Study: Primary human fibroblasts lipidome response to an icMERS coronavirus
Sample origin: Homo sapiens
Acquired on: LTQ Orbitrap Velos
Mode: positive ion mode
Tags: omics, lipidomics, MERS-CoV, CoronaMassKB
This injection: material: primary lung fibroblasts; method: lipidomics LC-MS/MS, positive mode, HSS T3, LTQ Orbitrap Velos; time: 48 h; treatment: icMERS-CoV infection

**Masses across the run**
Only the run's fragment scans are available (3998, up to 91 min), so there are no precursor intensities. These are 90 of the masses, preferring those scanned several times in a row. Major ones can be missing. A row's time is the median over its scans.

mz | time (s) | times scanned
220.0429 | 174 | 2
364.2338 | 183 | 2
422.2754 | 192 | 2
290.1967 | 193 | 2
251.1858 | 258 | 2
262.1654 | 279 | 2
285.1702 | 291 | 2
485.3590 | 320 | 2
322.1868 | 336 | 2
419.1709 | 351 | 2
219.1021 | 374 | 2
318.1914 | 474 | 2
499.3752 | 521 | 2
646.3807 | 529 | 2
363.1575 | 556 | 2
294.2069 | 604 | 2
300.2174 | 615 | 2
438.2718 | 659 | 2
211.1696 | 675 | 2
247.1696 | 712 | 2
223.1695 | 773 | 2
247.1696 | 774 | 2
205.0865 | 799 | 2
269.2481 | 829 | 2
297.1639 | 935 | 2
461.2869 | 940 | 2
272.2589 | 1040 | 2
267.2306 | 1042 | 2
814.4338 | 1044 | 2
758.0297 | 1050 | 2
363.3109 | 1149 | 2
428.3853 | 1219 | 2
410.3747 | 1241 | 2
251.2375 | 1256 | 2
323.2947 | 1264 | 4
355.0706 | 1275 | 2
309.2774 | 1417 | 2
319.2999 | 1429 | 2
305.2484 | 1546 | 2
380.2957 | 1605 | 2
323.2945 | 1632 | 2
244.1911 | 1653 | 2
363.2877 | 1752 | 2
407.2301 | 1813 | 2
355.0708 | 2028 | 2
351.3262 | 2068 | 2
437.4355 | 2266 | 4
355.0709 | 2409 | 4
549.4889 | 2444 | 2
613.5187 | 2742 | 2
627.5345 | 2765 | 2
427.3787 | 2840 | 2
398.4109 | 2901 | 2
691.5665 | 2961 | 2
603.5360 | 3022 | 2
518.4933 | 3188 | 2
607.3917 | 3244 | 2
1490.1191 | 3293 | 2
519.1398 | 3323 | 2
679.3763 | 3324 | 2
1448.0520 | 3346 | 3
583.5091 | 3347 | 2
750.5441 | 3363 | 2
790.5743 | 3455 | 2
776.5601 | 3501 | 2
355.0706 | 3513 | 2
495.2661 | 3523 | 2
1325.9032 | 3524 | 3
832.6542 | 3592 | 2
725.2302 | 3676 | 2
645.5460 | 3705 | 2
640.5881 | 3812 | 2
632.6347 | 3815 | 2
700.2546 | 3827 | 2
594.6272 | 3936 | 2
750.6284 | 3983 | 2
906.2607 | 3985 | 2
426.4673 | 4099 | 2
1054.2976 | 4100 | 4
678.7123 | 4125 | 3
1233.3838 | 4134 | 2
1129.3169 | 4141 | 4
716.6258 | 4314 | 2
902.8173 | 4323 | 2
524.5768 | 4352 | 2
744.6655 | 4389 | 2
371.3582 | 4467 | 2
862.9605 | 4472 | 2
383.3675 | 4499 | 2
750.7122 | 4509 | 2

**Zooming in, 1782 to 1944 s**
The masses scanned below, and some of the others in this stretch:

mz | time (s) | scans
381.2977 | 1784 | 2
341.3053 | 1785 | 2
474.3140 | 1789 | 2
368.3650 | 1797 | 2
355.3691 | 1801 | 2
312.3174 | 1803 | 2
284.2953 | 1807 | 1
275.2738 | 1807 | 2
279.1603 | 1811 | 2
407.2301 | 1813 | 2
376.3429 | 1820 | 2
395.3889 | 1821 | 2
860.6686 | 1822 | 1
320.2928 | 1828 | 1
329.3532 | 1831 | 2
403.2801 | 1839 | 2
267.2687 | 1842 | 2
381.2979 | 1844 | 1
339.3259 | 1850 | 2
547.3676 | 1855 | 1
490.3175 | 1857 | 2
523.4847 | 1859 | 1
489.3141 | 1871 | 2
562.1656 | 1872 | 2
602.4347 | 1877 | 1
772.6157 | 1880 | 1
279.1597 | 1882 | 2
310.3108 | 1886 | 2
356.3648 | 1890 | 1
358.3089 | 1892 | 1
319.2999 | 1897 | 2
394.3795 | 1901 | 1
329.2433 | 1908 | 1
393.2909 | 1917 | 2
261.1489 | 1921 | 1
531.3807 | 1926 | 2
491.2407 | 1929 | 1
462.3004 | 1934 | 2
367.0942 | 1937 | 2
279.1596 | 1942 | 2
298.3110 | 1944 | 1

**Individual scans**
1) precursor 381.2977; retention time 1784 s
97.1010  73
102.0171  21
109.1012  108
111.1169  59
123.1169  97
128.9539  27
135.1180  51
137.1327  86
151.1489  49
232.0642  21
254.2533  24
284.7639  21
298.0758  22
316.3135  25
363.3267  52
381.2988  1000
Best ion formula, uncertain: C21H42NaO4+. A better scan would help confirm this.
Peaks:
97.1010: C7H13+
109.1012: C8H13+
111.1169: C8H15+
123.1169: C9H15+
137.1327: C10H17+
151.1489: C11H19+
381.2988: precursor

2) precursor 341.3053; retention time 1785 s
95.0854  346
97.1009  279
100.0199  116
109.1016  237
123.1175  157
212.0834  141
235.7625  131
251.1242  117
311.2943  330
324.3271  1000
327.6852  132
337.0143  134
Best ion formula, uncertain: C21H41O3+.

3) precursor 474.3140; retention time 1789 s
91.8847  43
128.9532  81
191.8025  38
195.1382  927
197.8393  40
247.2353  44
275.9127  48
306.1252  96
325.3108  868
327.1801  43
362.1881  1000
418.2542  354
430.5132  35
Ranked ion formulas (unconfirmed): C28H45NO3P+ 0.17. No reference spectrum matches.

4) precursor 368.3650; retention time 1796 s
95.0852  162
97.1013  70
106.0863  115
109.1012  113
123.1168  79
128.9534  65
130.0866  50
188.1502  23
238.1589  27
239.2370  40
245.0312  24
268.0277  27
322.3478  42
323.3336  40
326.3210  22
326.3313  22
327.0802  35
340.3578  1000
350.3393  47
Fragments with one fitting formula: 130.0866 C6H12NO2+, 123.1168 C9H15+, 109.1012 C8H13+, 106.0863 C4H12NO2+, 97.1013 C7H13+, 95.0852 C7H11+. Ranked ion formulas (unconfirmed): C22H46N3O+ 0.11. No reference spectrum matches.

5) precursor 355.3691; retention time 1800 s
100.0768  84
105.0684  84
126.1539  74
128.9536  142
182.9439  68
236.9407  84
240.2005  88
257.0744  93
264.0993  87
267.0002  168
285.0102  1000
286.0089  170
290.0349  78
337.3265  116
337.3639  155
Reads as siloxane background ion. A better scan would help confirm this.

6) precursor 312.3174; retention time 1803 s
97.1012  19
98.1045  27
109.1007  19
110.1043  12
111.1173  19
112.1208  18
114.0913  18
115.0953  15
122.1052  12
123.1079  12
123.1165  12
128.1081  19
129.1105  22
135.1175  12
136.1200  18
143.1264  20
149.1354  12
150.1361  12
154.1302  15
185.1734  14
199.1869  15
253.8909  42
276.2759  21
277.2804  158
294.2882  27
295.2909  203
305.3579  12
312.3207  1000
Losses from the precursor: NH3 to 295.2909, H2O + NH3 to 277.2804. Fragments with one fitting formula: 111.1173 C8H15+, 109.1007 C8H13+, 97.1012 C7H13+. Formula: undetermined. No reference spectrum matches.

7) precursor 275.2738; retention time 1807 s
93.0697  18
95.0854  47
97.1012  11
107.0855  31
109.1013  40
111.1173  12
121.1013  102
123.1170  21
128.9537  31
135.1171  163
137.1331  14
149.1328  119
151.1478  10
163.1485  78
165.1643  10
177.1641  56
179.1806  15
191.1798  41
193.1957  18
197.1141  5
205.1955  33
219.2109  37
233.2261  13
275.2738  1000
The ion is C20H35+.
Peaks:
93.0697: C7H9+ (loss of C13H26)
95.0854: C7H11+ (loss of C13H24)
97.1012: C7H13+ (loss of C13H22)
107.0855: C8H11+ (loss of C12H24)
109.1013: C8H13+ (loss of C12H22)
111.1173: C8H15+ (loss of C12H20)
121.1013: C9H13+ (loss of C11H22)
123.1170: C9H15+ (loss of C11H20)
135.1171: C10H15+ (loss of C10H20)
137.1331: C10H17+ (loss of C10H18)
149.1328: C11H17+ (loss of C9H18)
151.1478: C11H19+ (loss of C9H16)
163.1485: C12H19+ (loss of C8H16)
165.1643: C12H21+ (loss of C8H14)
177.1641: C13H21+ (loss of C7H14)
179.1806: C13H23+ (loss of C7H12)
191.1798: C14H23+ (loss of C6H12)
193.1957: C14H25+ (loss of C6H10)
205.1955: C15H25+ (loss of C5H10)
219.2109: C16H27+ (loss of C4H8)
233.2261: C17H29+ (loss of C3H6)
275.2738: precursor

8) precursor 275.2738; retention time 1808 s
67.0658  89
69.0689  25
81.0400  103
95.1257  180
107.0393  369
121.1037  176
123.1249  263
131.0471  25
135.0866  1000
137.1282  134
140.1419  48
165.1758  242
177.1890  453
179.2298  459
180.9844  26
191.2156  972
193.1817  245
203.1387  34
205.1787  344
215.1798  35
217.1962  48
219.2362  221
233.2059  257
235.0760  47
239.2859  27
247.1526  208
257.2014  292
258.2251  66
The ion is C20H35+. A better scan would help confirm this. Much of the strong signal is not assigned to this ion.

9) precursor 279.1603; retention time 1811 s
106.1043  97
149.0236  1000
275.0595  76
Best ion formula, uncertain: C16H23O4+.
Peaks:
149.0236: C8H5O3+ (loss of C8H18O)

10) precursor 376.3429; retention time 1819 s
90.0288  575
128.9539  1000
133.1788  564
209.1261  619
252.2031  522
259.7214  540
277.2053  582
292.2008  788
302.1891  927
Best ion formula, uncertain: C21H46NO4+.

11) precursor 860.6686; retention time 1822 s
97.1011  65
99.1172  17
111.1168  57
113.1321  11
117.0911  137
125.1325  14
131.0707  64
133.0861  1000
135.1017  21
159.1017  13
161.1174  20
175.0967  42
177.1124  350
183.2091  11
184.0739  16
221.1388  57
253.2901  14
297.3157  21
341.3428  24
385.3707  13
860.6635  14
Ion C44H94NO14+, likely [M+NH4]+ of C44H90O14; structure open. Class: Organooxygen compounds.
Peaks:
97.1011: C7H13+
111.1168: C8H15+
117.0911: C6H13O2+
131.0707: C6H11O3+
133.0861: C6H13O3+
175.0967: C8H15O4+
177.1124: C8H17O4+
221.1388: C10H21O5+
860.6635: precursor
Structure candidates for C44H90O14 [M+NH4]+, most likely first:
CCCCCCCCCCCCCCCCCCOCCOCCOCCOCCOCCOCCOCCOCCOCCOCCOCCOCCOCCO: 0.53
not listed: 0.47

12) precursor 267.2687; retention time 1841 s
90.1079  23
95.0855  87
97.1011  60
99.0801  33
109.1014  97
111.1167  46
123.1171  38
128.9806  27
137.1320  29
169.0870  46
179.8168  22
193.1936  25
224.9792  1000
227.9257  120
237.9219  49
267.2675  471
Best ion formula, uncertain: C18H35O+. Another ion of the same compound would help confirm this.

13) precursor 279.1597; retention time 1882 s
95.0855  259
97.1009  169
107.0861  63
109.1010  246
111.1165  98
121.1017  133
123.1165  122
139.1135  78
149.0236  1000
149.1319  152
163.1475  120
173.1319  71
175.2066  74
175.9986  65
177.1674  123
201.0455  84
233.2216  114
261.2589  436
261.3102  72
Ion C16H23O4+, likely [M+H]+ of C16H22O4; structure open. Class: Benzene and substituted derivatives.
Peaks:
95.0855: C7H11+ (loss of C9H12O4)
97.1009: C7H13+ (loss of C9H10O4)
107.0861: C8H11+ (loss of C8H12O4)
109.1010: C8H13+ (loss of C8H10O4)
111.1165: C8H15+ (loss of C8H8O4)
121.1017: C9H13+ (loss of C7H10O4)
123.1165: C9H15+ (loss of C7H8O4)
149.0236: C8H5O3+ (loss of C8H18O)
149.1319: C11H17+ (loss of C5H6O4)
163.1475: C12H19+ (loss of C4H4O4)
173.1319: C13H17+ (loss of C3H6O4)

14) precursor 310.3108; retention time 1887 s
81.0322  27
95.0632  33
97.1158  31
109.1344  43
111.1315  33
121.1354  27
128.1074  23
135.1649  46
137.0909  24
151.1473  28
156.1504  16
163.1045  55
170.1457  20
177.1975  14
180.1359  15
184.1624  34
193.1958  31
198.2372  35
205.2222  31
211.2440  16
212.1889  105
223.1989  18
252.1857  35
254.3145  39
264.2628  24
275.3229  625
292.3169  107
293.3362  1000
Best ion formula, uncertain: C20H40NO+. Much of the strong signal is not assigned to this ion.

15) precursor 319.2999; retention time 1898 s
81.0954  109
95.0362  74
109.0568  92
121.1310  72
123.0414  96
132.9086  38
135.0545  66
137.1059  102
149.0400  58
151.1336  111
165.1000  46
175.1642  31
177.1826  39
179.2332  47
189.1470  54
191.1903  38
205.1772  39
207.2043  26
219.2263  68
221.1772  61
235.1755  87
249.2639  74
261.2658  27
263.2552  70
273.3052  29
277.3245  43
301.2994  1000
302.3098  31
The ion is C22H39O+. A better scan would help confirm this. Much of the strong signal is not assigned to this ion.

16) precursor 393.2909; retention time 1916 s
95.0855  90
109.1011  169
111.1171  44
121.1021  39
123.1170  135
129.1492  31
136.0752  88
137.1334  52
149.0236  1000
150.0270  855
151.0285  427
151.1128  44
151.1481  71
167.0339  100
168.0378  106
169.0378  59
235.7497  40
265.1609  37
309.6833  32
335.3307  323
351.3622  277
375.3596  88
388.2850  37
Fragments with one fitting formula: 151.1481 C11H19+, 123.1170 C9H15+, 109.1011 C8H13+, 95.0855 C7H11+. Formula: undetermined. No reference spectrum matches.

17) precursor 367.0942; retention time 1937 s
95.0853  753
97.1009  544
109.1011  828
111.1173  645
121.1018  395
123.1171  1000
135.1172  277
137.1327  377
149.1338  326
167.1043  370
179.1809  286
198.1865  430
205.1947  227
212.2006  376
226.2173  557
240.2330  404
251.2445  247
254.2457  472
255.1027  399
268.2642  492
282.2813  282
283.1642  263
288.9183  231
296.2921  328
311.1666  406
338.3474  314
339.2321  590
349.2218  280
Best ion formula, uncertain: C19H20KO5+.

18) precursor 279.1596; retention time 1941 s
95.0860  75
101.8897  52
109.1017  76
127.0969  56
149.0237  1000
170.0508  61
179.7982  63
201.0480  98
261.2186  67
Tentatively Dibutyl phthalate, CCCCOC(=O)c1ccccc1C(=O)OCCCC or a related isomer (C16H22O4, [M+H]+).
Peaks:
95.0860: C7H11+ (loss of C9H12O4)
109.1017: C8H13+ (loss of C8H10O4)
149.0237: C8H5O3+ (loss of C8H18O)

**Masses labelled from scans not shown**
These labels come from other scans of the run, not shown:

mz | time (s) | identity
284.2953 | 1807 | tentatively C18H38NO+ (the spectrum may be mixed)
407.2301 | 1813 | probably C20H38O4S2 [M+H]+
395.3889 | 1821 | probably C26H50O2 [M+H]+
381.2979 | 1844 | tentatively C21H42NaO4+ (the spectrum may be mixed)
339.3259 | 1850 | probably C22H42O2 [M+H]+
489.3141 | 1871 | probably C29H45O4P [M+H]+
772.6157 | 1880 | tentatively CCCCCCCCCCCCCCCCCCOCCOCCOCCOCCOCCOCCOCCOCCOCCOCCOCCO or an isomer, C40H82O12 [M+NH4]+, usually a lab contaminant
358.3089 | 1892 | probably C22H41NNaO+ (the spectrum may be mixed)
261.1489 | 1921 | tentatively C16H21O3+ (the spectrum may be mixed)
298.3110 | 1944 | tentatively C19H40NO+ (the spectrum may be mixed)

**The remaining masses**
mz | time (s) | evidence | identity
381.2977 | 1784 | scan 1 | tentatively C21H42NaO4+
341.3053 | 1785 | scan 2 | tentatively C21H41O3+
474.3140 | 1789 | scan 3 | unlabelled
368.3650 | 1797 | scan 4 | unlabelled
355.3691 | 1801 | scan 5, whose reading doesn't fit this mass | unlabelled
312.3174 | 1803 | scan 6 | unlabelled
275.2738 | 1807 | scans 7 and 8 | C20H35+
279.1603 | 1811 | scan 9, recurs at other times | tentatively C16H23O4+ (perhaps background, or a peak's tail)
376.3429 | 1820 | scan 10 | tentatively C21H46NO4+
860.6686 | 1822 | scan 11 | probably C44H90O14 [M+NH4]+
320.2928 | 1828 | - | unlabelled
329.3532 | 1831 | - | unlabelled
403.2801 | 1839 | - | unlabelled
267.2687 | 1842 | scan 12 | tentatively C18H35O+
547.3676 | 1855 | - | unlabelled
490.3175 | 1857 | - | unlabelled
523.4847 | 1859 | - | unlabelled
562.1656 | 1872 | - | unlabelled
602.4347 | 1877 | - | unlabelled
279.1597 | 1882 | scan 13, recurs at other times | probably C16H22O4 [M+H]+ (perhaps background, or a peak's tail)
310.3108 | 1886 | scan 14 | tentatively C20H40NO+ (the spectrum may be mixed)
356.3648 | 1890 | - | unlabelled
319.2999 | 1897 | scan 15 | probably C22H39O+ (the spectrum may be mixed)
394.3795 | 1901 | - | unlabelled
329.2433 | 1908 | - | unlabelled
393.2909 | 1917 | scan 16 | unlabelled
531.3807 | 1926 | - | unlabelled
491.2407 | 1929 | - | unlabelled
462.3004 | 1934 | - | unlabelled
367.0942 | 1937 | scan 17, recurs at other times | tentatively C19H20KO5+ (perhaps background, or a peak's tail)
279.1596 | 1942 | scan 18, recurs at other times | tentatively Dibutyl phthalate or an isomer, C16H22O4 [M+H]+, usually a lab contaminant (perhaps background, or a peak's tail)